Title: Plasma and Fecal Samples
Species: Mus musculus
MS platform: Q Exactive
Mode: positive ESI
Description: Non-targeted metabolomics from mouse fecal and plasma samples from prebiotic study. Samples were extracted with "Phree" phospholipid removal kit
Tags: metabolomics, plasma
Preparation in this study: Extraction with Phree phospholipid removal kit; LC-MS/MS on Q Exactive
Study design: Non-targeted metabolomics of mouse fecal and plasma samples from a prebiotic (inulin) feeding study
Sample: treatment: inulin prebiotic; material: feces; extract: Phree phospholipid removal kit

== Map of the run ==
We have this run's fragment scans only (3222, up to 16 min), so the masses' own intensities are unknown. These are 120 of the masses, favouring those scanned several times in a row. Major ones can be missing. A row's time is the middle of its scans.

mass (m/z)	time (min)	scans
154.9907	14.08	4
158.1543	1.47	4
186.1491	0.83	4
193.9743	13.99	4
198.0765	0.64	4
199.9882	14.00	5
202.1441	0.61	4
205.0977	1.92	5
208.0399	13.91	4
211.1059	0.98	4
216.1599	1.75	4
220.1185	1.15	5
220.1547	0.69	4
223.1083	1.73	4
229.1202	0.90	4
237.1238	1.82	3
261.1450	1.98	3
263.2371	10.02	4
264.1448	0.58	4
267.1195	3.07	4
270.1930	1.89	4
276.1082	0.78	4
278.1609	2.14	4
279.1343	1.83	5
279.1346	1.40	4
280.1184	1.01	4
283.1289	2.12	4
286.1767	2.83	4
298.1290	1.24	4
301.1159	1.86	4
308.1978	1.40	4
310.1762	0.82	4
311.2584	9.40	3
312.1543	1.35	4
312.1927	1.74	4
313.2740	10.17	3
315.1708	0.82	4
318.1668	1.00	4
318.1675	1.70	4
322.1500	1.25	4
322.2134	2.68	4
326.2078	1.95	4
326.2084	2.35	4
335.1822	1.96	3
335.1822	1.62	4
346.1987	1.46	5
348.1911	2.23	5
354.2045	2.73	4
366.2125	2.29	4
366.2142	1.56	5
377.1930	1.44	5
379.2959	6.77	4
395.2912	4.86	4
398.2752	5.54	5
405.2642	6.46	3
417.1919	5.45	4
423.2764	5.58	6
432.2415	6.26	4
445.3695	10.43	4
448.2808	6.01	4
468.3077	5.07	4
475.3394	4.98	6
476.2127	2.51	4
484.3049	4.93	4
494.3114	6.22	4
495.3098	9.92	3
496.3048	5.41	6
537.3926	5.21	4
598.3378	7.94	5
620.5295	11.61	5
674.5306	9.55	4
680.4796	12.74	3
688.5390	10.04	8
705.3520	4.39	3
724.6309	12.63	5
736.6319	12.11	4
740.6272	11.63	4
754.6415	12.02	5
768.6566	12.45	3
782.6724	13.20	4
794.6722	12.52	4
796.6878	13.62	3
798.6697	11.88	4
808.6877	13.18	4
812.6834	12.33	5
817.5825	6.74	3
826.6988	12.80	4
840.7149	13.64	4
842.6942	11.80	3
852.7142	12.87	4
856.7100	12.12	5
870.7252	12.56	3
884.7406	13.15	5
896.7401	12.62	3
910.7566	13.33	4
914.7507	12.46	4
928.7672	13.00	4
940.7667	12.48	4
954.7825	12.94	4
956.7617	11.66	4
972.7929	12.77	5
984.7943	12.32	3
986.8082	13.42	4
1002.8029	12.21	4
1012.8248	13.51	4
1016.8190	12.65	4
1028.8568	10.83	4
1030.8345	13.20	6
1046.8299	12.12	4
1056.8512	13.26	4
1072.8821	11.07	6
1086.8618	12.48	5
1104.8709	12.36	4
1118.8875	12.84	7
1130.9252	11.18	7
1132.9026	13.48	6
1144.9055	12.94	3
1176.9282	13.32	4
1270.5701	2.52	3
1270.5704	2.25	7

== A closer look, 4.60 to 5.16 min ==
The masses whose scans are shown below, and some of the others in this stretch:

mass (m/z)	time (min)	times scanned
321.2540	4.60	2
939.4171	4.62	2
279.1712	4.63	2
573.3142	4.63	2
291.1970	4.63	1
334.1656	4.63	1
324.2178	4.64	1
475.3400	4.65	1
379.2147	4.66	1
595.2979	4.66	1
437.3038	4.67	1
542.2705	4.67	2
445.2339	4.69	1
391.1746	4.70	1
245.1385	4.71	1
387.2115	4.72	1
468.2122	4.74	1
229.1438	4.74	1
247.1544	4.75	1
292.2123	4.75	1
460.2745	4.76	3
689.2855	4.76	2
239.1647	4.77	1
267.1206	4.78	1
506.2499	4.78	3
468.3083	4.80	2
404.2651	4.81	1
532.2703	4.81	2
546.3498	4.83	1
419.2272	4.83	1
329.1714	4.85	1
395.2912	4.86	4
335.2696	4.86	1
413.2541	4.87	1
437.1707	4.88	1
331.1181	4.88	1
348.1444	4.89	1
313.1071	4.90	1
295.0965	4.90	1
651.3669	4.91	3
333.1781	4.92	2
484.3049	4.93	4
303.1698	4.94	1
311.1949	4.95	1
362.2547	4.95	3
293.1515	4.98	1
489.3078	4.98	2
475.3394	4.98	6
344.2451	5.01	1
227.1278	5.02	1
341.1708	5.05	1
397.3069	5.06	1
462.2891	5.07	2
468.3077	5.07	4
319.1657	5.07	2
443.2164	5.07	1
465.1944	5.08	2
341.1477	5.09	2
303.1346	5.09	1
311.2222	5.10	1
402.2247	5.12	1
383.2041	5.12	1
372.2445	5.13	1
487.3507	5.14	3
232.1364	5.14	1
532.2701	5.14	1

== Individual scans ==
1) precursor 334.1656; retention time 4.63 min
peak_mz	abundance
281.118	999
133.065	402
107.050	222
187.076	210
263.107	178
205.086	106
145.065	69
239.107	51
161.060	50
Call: The ion is C18H24NO5+.
Fragment ions:
  281.118 C18H17O3+ (2 H2O + NH3 lost)
  263.107 C18H15O2+
  239.107 C16H15O2+
  205.086 C12H13O3+
  187.076 C12H11O2+
  161.060 C10H9O2+
  145.065 C10H9O+
  133.065 C9H9O+
  107.050 C7H7O+

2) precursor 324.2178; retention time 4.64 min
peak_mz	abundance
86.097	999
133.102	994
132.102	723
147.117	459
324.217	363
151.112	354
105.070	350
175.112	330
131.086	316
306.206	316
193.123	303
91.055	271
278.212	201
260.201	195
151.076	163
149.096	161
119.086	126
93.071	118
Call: [M+H]+ of C18H29NO4. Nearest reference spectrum JA-L-Ile, CCC=CCC1C(=O)CCC1CC(=O)NC(C(=O)O)C(C)CC; the fit is partial, so an isomer is as likely. Compound class: Organic acids and derivatives > Carboxylic acids and derivatives.
Fragment ions:
  324.217 precursor
  306.206 C18H28NO3+ (H2O lost)
  278.212 C17H28NO2+ (CH2O2 lost)
  260.201 C17H26NO+ (CH2O2 + H2O lost)
  193.123 C12H17O2+
  175.112 C12H15O+
  151.112 C10H15O+
  149.096 C10H13O+
  147.117 C11H15+
  133.102 C10H13+
  132.102 C6H14NO2+
  131.086 C10H11+
  119.086 C9H11+
  105.070 C8H9+
  93.071 C7H9+
  91.055 C7H7+
  86.097 C5H12N+

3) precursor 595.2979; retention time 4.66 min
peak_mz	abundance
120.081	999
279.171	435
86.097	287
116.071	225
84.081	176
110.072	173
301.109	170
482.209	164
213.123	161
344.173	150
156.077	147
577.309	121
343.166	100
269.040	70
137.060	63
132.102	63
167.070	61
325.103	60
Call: Small ions: 132.102 C6H14NO2+, 120.081 C8H10N+, 116.071 C5H10NO2+, 86.097 C5H12N+, 84.081 C5H10N+.

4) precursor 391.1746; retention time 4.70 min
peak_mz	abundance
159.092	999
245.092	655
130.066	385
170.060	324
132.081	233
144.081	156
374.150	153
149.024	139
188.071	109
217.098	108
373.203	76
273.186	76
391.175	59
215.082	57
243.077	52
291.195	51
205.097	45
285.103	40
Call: Tentative: H-trp-trp-oh (C22H22N4O3, [M+H]+), NC(Cc1c[nH]c2ccccc12)C(=O)NC(Cc1c[nH]c2ccccc12)C(=O)O, or a close isomer.
Fragment ions:
  391.175 precursor
  374.150 C22H20N3O3+ (NH3 lost)
  285.103 C19H13N2O+
  245.092 C13H13N2O3+
  243.077 C13H11N2O3+
  217.098 C12H13N2O2+
  215.082 C12H11N2O2+
  205.097 C11H13N2O2+
  188.071 C11H10NO2+
  170.060 C11H8NO+
  159.092 C10H11N2+
  149.024 C8H5O3+
  144.081 C10H10N+
  132.081 C9H10N+
  130.066 C9H8N+

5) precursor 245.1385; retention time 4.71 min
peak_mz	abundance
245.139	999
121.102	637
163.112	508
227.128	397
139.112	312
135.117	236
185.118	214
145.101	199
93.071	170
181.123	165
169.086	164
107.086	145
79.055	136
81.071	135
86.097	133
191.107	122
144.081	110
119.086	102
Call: Level 4: C12H20O5 | [M+H]+.
Fragment ions:
  245.139 precursor
  227.128 C12H19O4+ (H2O lost)
  191.107 C12H15O2+ (3 H2O lost)
  185.118 C10H17O3+ (C2H4O2 lost)
  181.123 C11H17O2+ (CH2O2 + H2O lost)
  169.086 C9H13O3+ (C3H8O2 lost)
  163.112 C11H15O+
  145.101 C11H13+
  139.112 C9H15O+
  135.117 C10H15+
  121.102 C9H13+
  119.086 C9H11+
  107.086 C8H11+
  93.071 C7H9+
  81.071 C6H9+
  79.055 C6H7+

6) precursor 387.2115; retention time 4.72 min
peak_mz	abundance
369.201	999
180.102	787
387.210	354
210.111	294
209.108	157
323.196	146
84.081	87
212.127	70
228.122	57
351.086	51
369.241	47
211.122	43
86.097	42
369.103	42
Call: Precursor loses H2O to 369.201, CH2O2 + H2O to 323.196. Small ions: 84.081 C5H10N+.

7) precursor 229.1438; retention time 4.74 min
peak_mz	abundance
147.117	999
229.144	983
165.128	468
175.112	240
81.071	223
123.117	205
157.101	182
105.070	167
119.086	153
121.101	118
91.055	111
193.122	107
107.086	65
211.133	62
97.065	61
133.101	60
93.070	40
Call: Level 3: C12H20O4 | [M+H]+ | FA 12:2;O2 or isomer.
Fragment ions:
  229.144 precursor
  193.122 C12H17O2+ (2 H2O lost)
  175.112 C12H15O+ (3 H2O lost)
  165.128 C11H17O+ (CH2O2 + H2O lost)
  157.101 C12H13+
  147.117 C11H15+
  133.101 C10H13+
  123.117 C9H15+
  121.101 C9H13+
  119.086 C9H11+
  107.086 C8H11+
  105.070 C8H9+
  97.065 C6H9O+
  93.070 C7H9+
  91.055 C7H7+
  81.071 C6H9+

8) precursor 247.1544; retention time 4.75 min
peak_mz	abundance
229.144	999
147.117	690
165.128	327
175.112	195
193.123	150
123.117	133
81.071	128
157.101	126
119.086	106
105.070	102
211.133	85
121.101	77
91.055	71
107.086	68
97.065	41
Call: Likely formula C12H22O5 ([M+H]+, ion C12H23O5+).
Possible structures for C12H22O5 [M+H]+ (probability):
  3-hydroxydodecanedioic acid, O=C(O)CCCCCCCCC(O)CC(=O)O (43%)
  6-hydroxydodecanedioic acid, O=C(O)CCCCCC(O)CCCCC(=O)O (8%)
  5-hydroxydodecanedioic acid, O=C(O)CCCCCCC(O)CCCC(=O)O (5%)
  none of these (44%)
Fragment ions:
  229.144 C12H21O4+ (H2O lost)
  211.133 C12H19O3+ (2 H2O lost)
  193.123 C12H17O2+ (3 H2O lost)
  175.112 C12H15O+
  165.128 C11H17O+
  157.101 C12H13+
  147.117 C11H15+
  123.117 C9H15+
  121.101 C9H13+
  119.086 C9H11+
  107.086 C8H11+
  105.070 C8H9+
  97.065 C6H9O+
  91.055 C7H7+
  81.071 C6H9+

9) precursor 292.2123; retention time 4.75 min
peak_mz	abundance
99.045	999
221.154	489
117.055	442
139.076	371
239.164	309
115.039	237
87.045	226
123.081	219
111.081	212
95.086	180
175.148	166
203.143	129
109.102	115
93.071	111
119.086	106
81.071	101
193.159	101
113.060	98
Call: A weak lead: FA 14:1;O3, C14H26O5, [M+NH4]+.
Fragment ions:
  239.164 C14H23O3+ (2 H2O + NH3 lost)
  221.154 C14H21O2+
  203.143 C14H19O+
  193.159 C13H21O+
  175.148 C13H19+
  139.076 C8H11O2+
  123.081 C8H11O+
  119.086 C9H11+
  117.055 C5H9O3+
  115.039 C5H7O3+
  113.060 C6H9O2+
  111.081 C7H11O+
  109.102 C8H13+
  99.045 C5H7O2+
  95.086 C7H11+
  93.071 C7H9+
  87.045 C4H7O2+
  81.071 C6H9+

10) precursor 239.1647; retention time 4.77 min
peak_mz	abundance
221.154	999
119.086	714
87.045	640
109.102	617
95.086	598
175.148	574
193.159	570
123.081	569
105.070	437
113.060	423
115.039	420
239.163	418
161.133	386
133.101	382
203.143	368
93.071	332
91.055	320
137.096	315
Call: Comes out with scan 9, and the two masses fit one molecule, C14H26O5, as [M+NH4]+ there and [M+H-2H2O]+ here. The ion is then C14H23O3+.
Fragment ions:
  239.163 precursor
  221.154 C14H21O2+ (H2O lost)
  203.143 C14H19O+ (2 H2O lost)
  193.159 C13H21O+ (CH2O2 lost)
  175.148 C13H19+ (CH2O2 + H2O lost)
  161.133 C12H17+ (C2H6O3 lost)
  137.096 C9H13O+
  133.101 C10H13+
  123.081 C8H11O+
  119.086 C9H11+
  113.060 C6H9O2+
  109.102 C8H13+
  105.070 C8H9+
  95.086 C7H11+
  93.071 C7H9+
  91.055 C7H7+
  87.045 C4H7O2+

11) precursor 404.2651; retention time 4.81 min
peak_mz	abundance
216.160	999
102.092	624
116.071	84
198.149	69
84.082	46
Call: Tentative composition C20H38NO7+.
Fragment ions:
  216.160 C11H22NO3+
  198.149 C11H20NO2+

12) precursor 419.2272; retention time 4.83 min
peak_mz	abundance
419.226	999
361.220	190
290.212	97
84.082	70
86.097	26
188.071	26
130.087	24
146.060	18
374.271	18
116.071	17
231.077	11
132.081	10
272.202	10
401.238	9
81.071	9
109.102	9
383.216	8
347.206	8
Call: Small ions: 132.081 C9H10N+, 130.087 C6H12NO2+, 116.071 C5H10NO2+, 86.097 C5H12N+, 84.082 C5H10N+.

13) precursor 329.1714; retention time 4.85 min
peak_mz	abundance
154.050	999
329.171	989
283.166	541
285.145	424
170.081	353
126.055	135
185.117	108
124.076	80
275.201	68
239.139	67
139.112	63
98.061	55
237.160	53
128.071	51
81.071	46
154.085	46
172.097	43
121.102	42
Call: The ion is C15H25N2O6+.
Fragment ions:
  329.171 precursor
  285.145 C13H21N2O5+ (C2H4O lost)
  283.166 C14H23N2O4+ (CH2O2 lost)
  239.139 C12H19N2O3+ (C3H6O3 lost)
  237.160 C13H21N2O2+ (C2H4O4 lost)
  185.117 C10H17O3+
  172.097 C8H14NO3+
  170.081 C8H12NO3+
  154.050 C7H8NO3+
  139.112 C9H15O+
  128.071 C6H10NO2+
  126.055 C6H8NO2+
  124.076 C7H10NO+
  121.102 C9H13+
  98.061 C5H8NO+
  81.071 C6H9+

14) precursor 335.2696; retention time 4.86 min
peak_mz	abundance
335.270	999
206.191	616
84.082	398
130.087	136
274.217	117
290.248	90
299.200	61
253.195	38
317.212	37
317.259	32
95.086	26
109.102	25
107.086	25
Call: The ion is C20H35N2O2+.
Fragment ions:
  335.270 precursor
  317.259 C20H33N2O+ (H2O lost)
  290.248 C19H32NO+ (CH3NO lost)
  274.217 C18H28NO+ (C2H7NO lost)
  253.195 C19H25+
  206.191 C14H24N+
  130.087 C6H12NO2+
  109.102 C8H13+
  107.086 C8H11+
  95.086 C7H11+
  84.082 C5H10N+

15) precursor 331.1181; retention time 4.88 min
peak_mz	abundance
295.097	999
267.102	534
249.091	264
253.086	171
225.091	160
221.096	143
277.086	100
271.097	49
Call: Likely formula C18H18O6 ([M+H]+, ion C18H19O6+).
Possible structures for C18H18O6 [M+H]+ (probability):
  O=C(O)CCc1ccc(O)c(-c2cc(CCC(=O)O)ccc2O)c1 (26%)
  O=C(O)CCc1ccc(Oc2cc(CCC(=O)O)ccc2O)cc1 (8%)
  none of these (66%)
Fragment ions:
  295.097 C18H15O4+ (2 H2O lost)
  277.086 C18H13O3+ (3 H2O lost)
  271.097 C16H15O4+ (C2H4O2 lost)
  267.102 C17H15O3+ (CH2O2 + H2O lost)
  253.086 C16H13O3+ (C2H6O3 lost)
  249.091 C17H13O2+
  225.091 C15H13O2+
  221.096 C16H13O+

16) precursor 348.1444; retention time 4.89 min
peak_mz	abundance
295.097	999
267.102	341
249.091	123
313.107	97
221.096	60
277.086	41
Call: Comes out with scan 15, and together they fit one molecule, C18H18O6, as [M+H]+ there and [M+NH4]+ here. That would make the ion C18H22NO6+.
Fragment ions:
  313.107 C18H17O5+ (H2O + NH3 lost)
  295.097 C18H15O4+ (2 H2O + NH3 lost)
  277.086 C18H13O3+
  267.102 C17H15O3+
  249.091 C17H13O2+
  221.096 C16H13O+

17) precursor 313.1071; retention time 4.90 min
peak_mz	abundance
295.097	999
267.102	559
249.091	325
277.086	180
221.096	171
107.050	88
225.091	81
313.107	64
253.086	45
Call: Elutes with scan 15, and the two masses fit one molecule, C18H18O6, as [M+H]+ there and [M+H-H2O]+ here. So this ion is probably C18H17O5+.
Fragment ions:
  313.107 precursor
  295.097 C18H15O4+ (H2O lost)
  277.086 C18H13O3+ (2 H2O lost)
  267.102 C17H15O3+ (CH2O2 lost)
  253.086 C16H13O3+ (C2H4O2 lost)
  249.091 C17H13O2+ (CH2O2 + H2O lost)
  225.091 C15H13O2+ (C3H4O3 lost)
  221.096 C16H13O+ (C2H4O4 lost)
  107.050 C7H7O+

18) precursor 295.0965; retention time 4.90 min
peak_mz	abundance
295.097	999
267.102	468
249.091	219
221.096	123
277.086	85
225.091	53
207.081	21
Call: Comes out with scan 15, and together they fit one molecule, C18H18O6, as [M+H]+ there and [M+H-2H2O]+ here. So this ion is probably C18H15O4+.
Fragment ions:
  295.097 precursor
  277.086 C18H13O3+ (H2O lost)
  267.102 C17H15O3+ (CO lost)
  249.091 C17H13O2+ (CH2O2 lost)
  225.091 C15H13O2+ (C3H2O2 lost)
  221.096 C16H13O+ (C2H2O3 lost)
  207.081 C15H11O+ (C3H4O3 lost)

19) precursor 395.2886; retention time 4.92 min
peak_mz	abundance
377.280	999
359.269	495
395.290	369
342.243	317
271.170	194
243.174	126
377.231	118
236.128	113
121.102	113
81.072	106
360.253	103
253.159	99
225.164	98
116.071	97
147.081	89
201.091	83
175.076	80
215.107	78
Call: Likely formula C22H38N2O4 ([M+H]+, ion C22H39N2O4+).
Fragment ions:
  395.290 precursor
  377.280 C22H37N2O3+ (H2O lost)
  360.253 C22H34NO3+ (H2O + NH3 lost)
  359.269 C22H35N2O2+ (2 H2O lost)
  342.243 C22H32NO2+ (2 H2O + NH3 lost)
  236.128 C13H18NO3+
  215.107 C14H15O2+
  201.091 C13H13O2+
  175.076 C11H11O2+
  147.081 C10H11O+
  121.102 C9H13+
  116.071 C5H10NO2+

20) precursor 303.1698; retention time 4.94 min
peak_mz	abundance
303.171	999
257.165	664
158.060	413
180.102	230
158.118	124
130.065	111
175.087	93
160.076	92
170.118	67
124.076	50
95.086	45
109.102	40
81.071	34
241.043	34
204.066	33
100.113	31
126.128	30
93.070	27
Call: Likely formula C17H22N2O3 ([M+H]+, ion C17H23N2O3+).
Fragment ions:
  303.171 precursor
  257.165 C16H21N2O+ (CH2O2 lost)
  204.066 C11H10NO3+ (C6H13N lost)
  180.102 C10H14NO2+
  175.087 C10H11N2O+
  170.118 C9H16NO2+
  160.076 C10H10NO+
  158.118 C8H16NO2+
  158.060 C10H8NO+
  130.065 C9H8N+
  126.128 C8H16N+
  124.076 C7H10NO+
  109.102 C8H13+
  100.113 C6H14N+
  95.086 C7H11+
  93.070 C7H9+
  81.071 C6H9+

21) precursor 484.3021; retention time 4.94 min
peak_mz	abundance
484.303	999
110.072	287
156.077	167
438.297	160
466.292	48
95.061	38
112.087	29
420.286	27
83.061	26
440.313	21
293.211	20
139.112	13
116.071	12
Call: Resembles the [M+H]+ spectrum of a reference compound (CCCCCCCCCCCC(=O)NC(Cc1c[nH]cn1)C(=O)O, m/z 338.2438); the precursor differs by +C6H10O4. 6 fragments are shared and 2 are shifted. So [M+H]+ of C24H41N3O7. The formula is firmer than the structure.
Fragment ions:
  484.303 precursor
  466.292 C24H40N3O6+ (H2O lost)
  438.297 C23H40N3O5+ (CH2O2 lost)
  156.077 C6H10N3O2+
  112.087 C5H10N3+
  110.072 C5H8N3+
  95.061 C5H7N2+
  83.061 C4H7N2+

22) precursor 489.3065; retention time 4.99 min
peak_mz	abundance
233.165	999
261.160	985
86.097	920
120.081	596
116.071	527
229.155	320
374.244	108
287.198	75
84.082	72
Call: Likely formula C26H40N4O5 ([M+H]+, ion C26H41N4O5+).
Possible structures for C26H40N4O5 [M+H]+ (probability):
  CCC(C)C(N)C(=O)NC(Cc1ccccc1)C(=O)NC(C(=O)N1CCCC1C(=O)O)C(C)CC (in silico) (9%)
  CCC(C)C(N)C(=O)NC(Cc1ccccc1)C(=O)NC(CC(C)C)C(=O)N1CCCC1C(=O)O (in silico) (3%)
  CCC(C)C(NC(=O)C(Cc1ccccc1)NC(=O)C(N)CC(C)C)C(=O)N1CCCC1C(=O)O (in silico) (3%)
  none of these (85%)
Fragment ions:
  374.244 C21H32N3O3+
  287.198 C14H27N2O4+
  261.160 C15H21N2O2+
  233.165 C14H21N2O+
  229.155 C11H21N2O3+
  120.081 C8H10N+
  116.071 C5H10NO2+
  86.097 C5H12N+
  84.082 C5H10N+

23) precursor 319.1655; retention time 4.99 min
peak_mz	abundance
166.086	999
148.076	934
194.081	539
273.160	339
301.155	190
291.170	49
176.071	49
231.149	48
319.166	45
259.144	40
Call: Likely formula C17H22N2O4 ([M+H]+, ion C17H23N2O4+).
Fragment ions:
  319.166 precursor
  301.155 C17H21N2O3+ (H2O lost)
  291.170 C16H23N2O3+ (CO lost)
  273.160 C16H21N2O2+ (CH2O2 lost)
  259.144 C15H19N2O2+ (C2H4O2 lost)
  231.149 C14H19N2O+ (C3H4O3 lost)
  194.081 C10H12NO3+
  176.071 C10H10NO2+
  166.086 C9H12NO2+
  148.076 C9H10NO+

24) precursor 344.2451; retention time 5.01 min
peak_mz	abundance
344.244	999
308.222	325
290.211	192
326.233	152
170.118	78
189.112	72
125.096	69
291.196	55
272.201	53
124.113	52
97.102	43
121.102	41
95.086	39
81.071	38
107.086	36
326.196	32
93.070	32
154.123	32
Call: The ion is C18H34NO5+.
Fragment ions:
  344.244 precursor
  326.233 C18H32NO4+ (H2O lost)
  308.222 C18H30NO3+ (2 H2O lost)
  291.196 C18H27O3+ (2 H2O + NH3 lost)
  290.211 C18H28NO2+ (3 H2O lost)
  272.201 C18H26NO+
  189.112 C9H17O4+
  170.118 C9H16NO2+
  154.123 C9H16NO+
  125.096 C8H13O+
  124.113 C8H14N+
  121.102 C9H13+
  107.086 C8H11+
  97.102 C7H13+
  95.086 C7H11+
  93.070 C7H9+
  81.071 C6H9+

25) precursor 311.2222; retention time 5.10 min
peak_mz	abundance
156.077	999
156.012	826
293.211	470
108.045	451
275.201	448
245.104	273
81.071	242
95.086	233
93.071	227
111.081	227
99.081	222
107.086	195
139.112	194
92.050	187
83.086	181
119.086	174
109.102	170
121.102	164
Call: The ion is C18H31O4+.
Fragment ions:
  293.211 C18H29O3+ (H2O lost)
  275.201 C18H27O2+ (2 H2O lost)
  139.112 C9H15O+
  121.102 C9H13+
  119.086 C9H11+
  111.081 C7H11O+
  109.102 C8H13+
  107.086 C8H11+
  99.081 C6H11O+
  95.086 C7H11+
  93.071 C7H9+
  83.086 C6H11+
  81.071 C6H9+

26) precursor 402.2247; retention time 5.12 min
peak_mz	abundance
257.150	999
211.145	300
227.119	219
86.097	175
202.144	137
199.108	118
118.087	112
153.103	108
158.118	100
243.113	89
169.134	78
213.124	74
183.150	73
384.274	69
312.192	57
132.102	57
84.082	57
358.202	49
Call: Likely formula C18H31N3O7 ([M+H]+, ion C18H32N3O7+). Likely class: Carboxylic acids and derivatives.
Fragment ions:
  312.192 C15H26N3O4+ (C3H6O3 lost)
  257.150 C12H21N2O4+
  213.124 C10H17N2O3+
  211.145 C11H19N2O2+
  202.144 C10H20NO3+
  199.108 C9H15N2O3+
  183.150 C10H19N2O+
  169.134 C9H17N2O+
  158.118 C8H16NO2+
  153.103 C8H13N2O+
  132.102 C6H14NO2+
  118.087 C5H12NO2+
  86.097 C5H12N+
  84.082 C5H10N+

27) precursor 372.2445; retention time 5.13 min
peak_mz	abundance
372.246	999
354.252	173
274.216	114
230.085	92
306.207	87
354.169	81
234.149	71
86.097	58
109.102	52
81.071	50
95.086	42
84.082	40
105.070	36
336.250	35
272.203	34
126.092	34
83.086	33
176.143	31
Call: Small ions: 126.092 C7H12NO+, 109.102 C8H13+, 105.070 C8H9+, 95.086 C7H11+, 86.097 C5H12N+, 84.082 C5H10N+, 83.086 C6H11+, 81.071 C6H9+.

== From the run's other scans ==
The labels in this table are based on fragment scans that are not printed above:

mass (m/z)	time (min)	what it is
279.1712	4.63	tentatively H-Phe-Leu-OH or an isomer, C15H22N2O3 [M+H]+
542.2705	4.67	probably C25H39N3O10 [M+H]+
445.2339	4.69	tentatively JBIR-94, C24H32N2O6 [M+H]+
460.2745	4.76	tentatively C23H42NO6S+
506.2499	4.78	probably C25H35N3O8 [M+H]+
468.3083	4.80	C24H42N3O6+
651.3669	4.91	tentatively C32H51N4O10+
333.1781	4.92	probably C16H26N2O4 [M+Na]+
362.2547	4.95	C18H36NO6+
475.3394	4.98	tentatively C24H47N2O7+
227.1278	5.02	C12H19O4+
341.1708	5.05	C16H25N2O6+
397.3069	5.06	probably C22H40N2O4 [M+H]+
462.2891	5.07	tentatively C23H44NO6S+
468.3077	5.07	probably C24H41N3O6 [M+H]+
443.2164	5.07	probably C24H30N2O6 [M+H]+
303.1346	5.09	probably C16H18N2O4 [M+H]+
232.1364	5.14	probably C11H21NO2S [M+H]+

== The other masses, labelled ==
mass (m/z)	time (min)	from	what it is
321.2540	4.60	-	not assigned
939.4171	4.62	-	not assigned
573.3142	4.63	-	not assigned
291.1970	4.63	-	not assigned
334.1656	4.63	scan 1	C18H24NO5+
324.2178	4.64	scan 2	tentatively JA-L-Ile or an isomer, C18H29NO4 [M+H]+
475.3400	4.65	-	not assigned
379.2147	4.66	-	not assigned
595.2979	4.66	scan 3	not assigned
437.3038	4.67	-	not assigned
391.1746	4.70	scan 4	tentatively H-trp-trp-oh or an isomer, C22H22N4O3 [M+H]+
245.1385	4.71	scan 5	probably C12H20O5 [M+H]+
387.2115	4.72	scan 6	not assigned
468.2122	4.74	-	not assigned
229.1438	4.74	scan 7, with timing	tentatively FA 12:2;O2 or an isomer, C12H20O4 [M+H]+, though it may just be [M+H-H2O]+ of the molecule that gives 247.1544 (C12H22O5)
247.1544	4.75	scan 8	probably C12H22O5 [M+H]+
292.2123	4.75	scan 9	tentatively FA 14:1;O3, C14H26O5 [M+NH4]+
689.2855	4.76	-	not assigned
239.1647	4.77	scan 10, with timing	probably [M+H-2H2O]+ of the molecule that gives 292.2123 (tentatively FA 14:1;O3)
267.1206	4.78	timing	probably [M+Na]+ of the molecule that gives 245.1385 (C12H20O5)
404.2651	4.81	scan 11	tentatively C20H38NO7+
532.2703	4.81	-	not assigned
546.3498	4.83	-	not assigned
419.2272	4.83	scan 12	not assigned
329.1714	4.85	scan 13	C15H25N2O6+
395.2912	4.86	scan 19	probably C22H38N2O4 [M+H]+
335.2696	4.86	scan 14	C20H35N2O2+
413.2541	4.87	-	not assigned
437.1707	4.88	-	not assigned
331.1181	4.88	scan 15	probably C18H18O6 [M+H]+
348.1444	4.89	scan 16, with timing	probably [M+NH4]+ of the molecule that gives 331.1181 (C18H18O6)
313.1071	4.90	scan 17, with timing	probably [M+H-H2O]+ of the molecule that gives 331.1181 (C18H18O6)
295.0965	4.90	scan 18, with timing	probably [M+H-2H2O]+ of the molecule that gives 331.1181 (C18H18O6)
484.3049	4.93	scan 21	probably C24H41N3O7 [M+H]+
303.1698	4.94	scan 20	probably C17H22N2O3 [M+H]+
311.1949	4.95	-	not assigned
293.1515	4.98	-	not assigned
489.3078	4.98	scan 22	probably C26H40N4O5 [M+H]+
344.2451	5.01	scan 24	C18H34NO5+
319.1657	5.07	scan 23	probably C17H22N2O4 [M+H]+
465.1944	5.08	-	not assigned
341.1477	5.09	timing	probably [M+Na]+ of the molecule that gives 319.1657 (C17H22N2O4)
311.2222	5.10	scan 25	C18H31O4+
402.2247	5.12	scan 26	probably C18H31N3O7 [M+H]+
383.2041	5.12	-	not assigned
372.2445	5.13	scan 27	not assigned
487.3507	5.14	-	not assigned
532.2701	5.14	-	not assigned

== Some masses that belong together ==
- At 4.71 min, 2 masses probably come from one molecule, C12H20O5: 245.1385 [M+H]+ and 267.1206 [M+Na]+.
- At 4.75 min, 2 masses probably come from one molecule, tentatively FA 14:1;O3 (C14H26O5): 292.2123 [M+NH4]+ and 239.1647 [M+H-2H2O]+.
- At 4.88 min, 4 masses probably come from one molecule, C18H18O6: 331.1181 [M+H]+, 348.1444 [M+NH4]+, 313.1071 [M+H-H2O]+ and 295.0965 [M+H-2H2O]+.
- At 5.07 min, 2 masses probably come from one molecule, C17H22N2O4: 319.1657 [M+H]+ and 341.1477 [M+Na]+.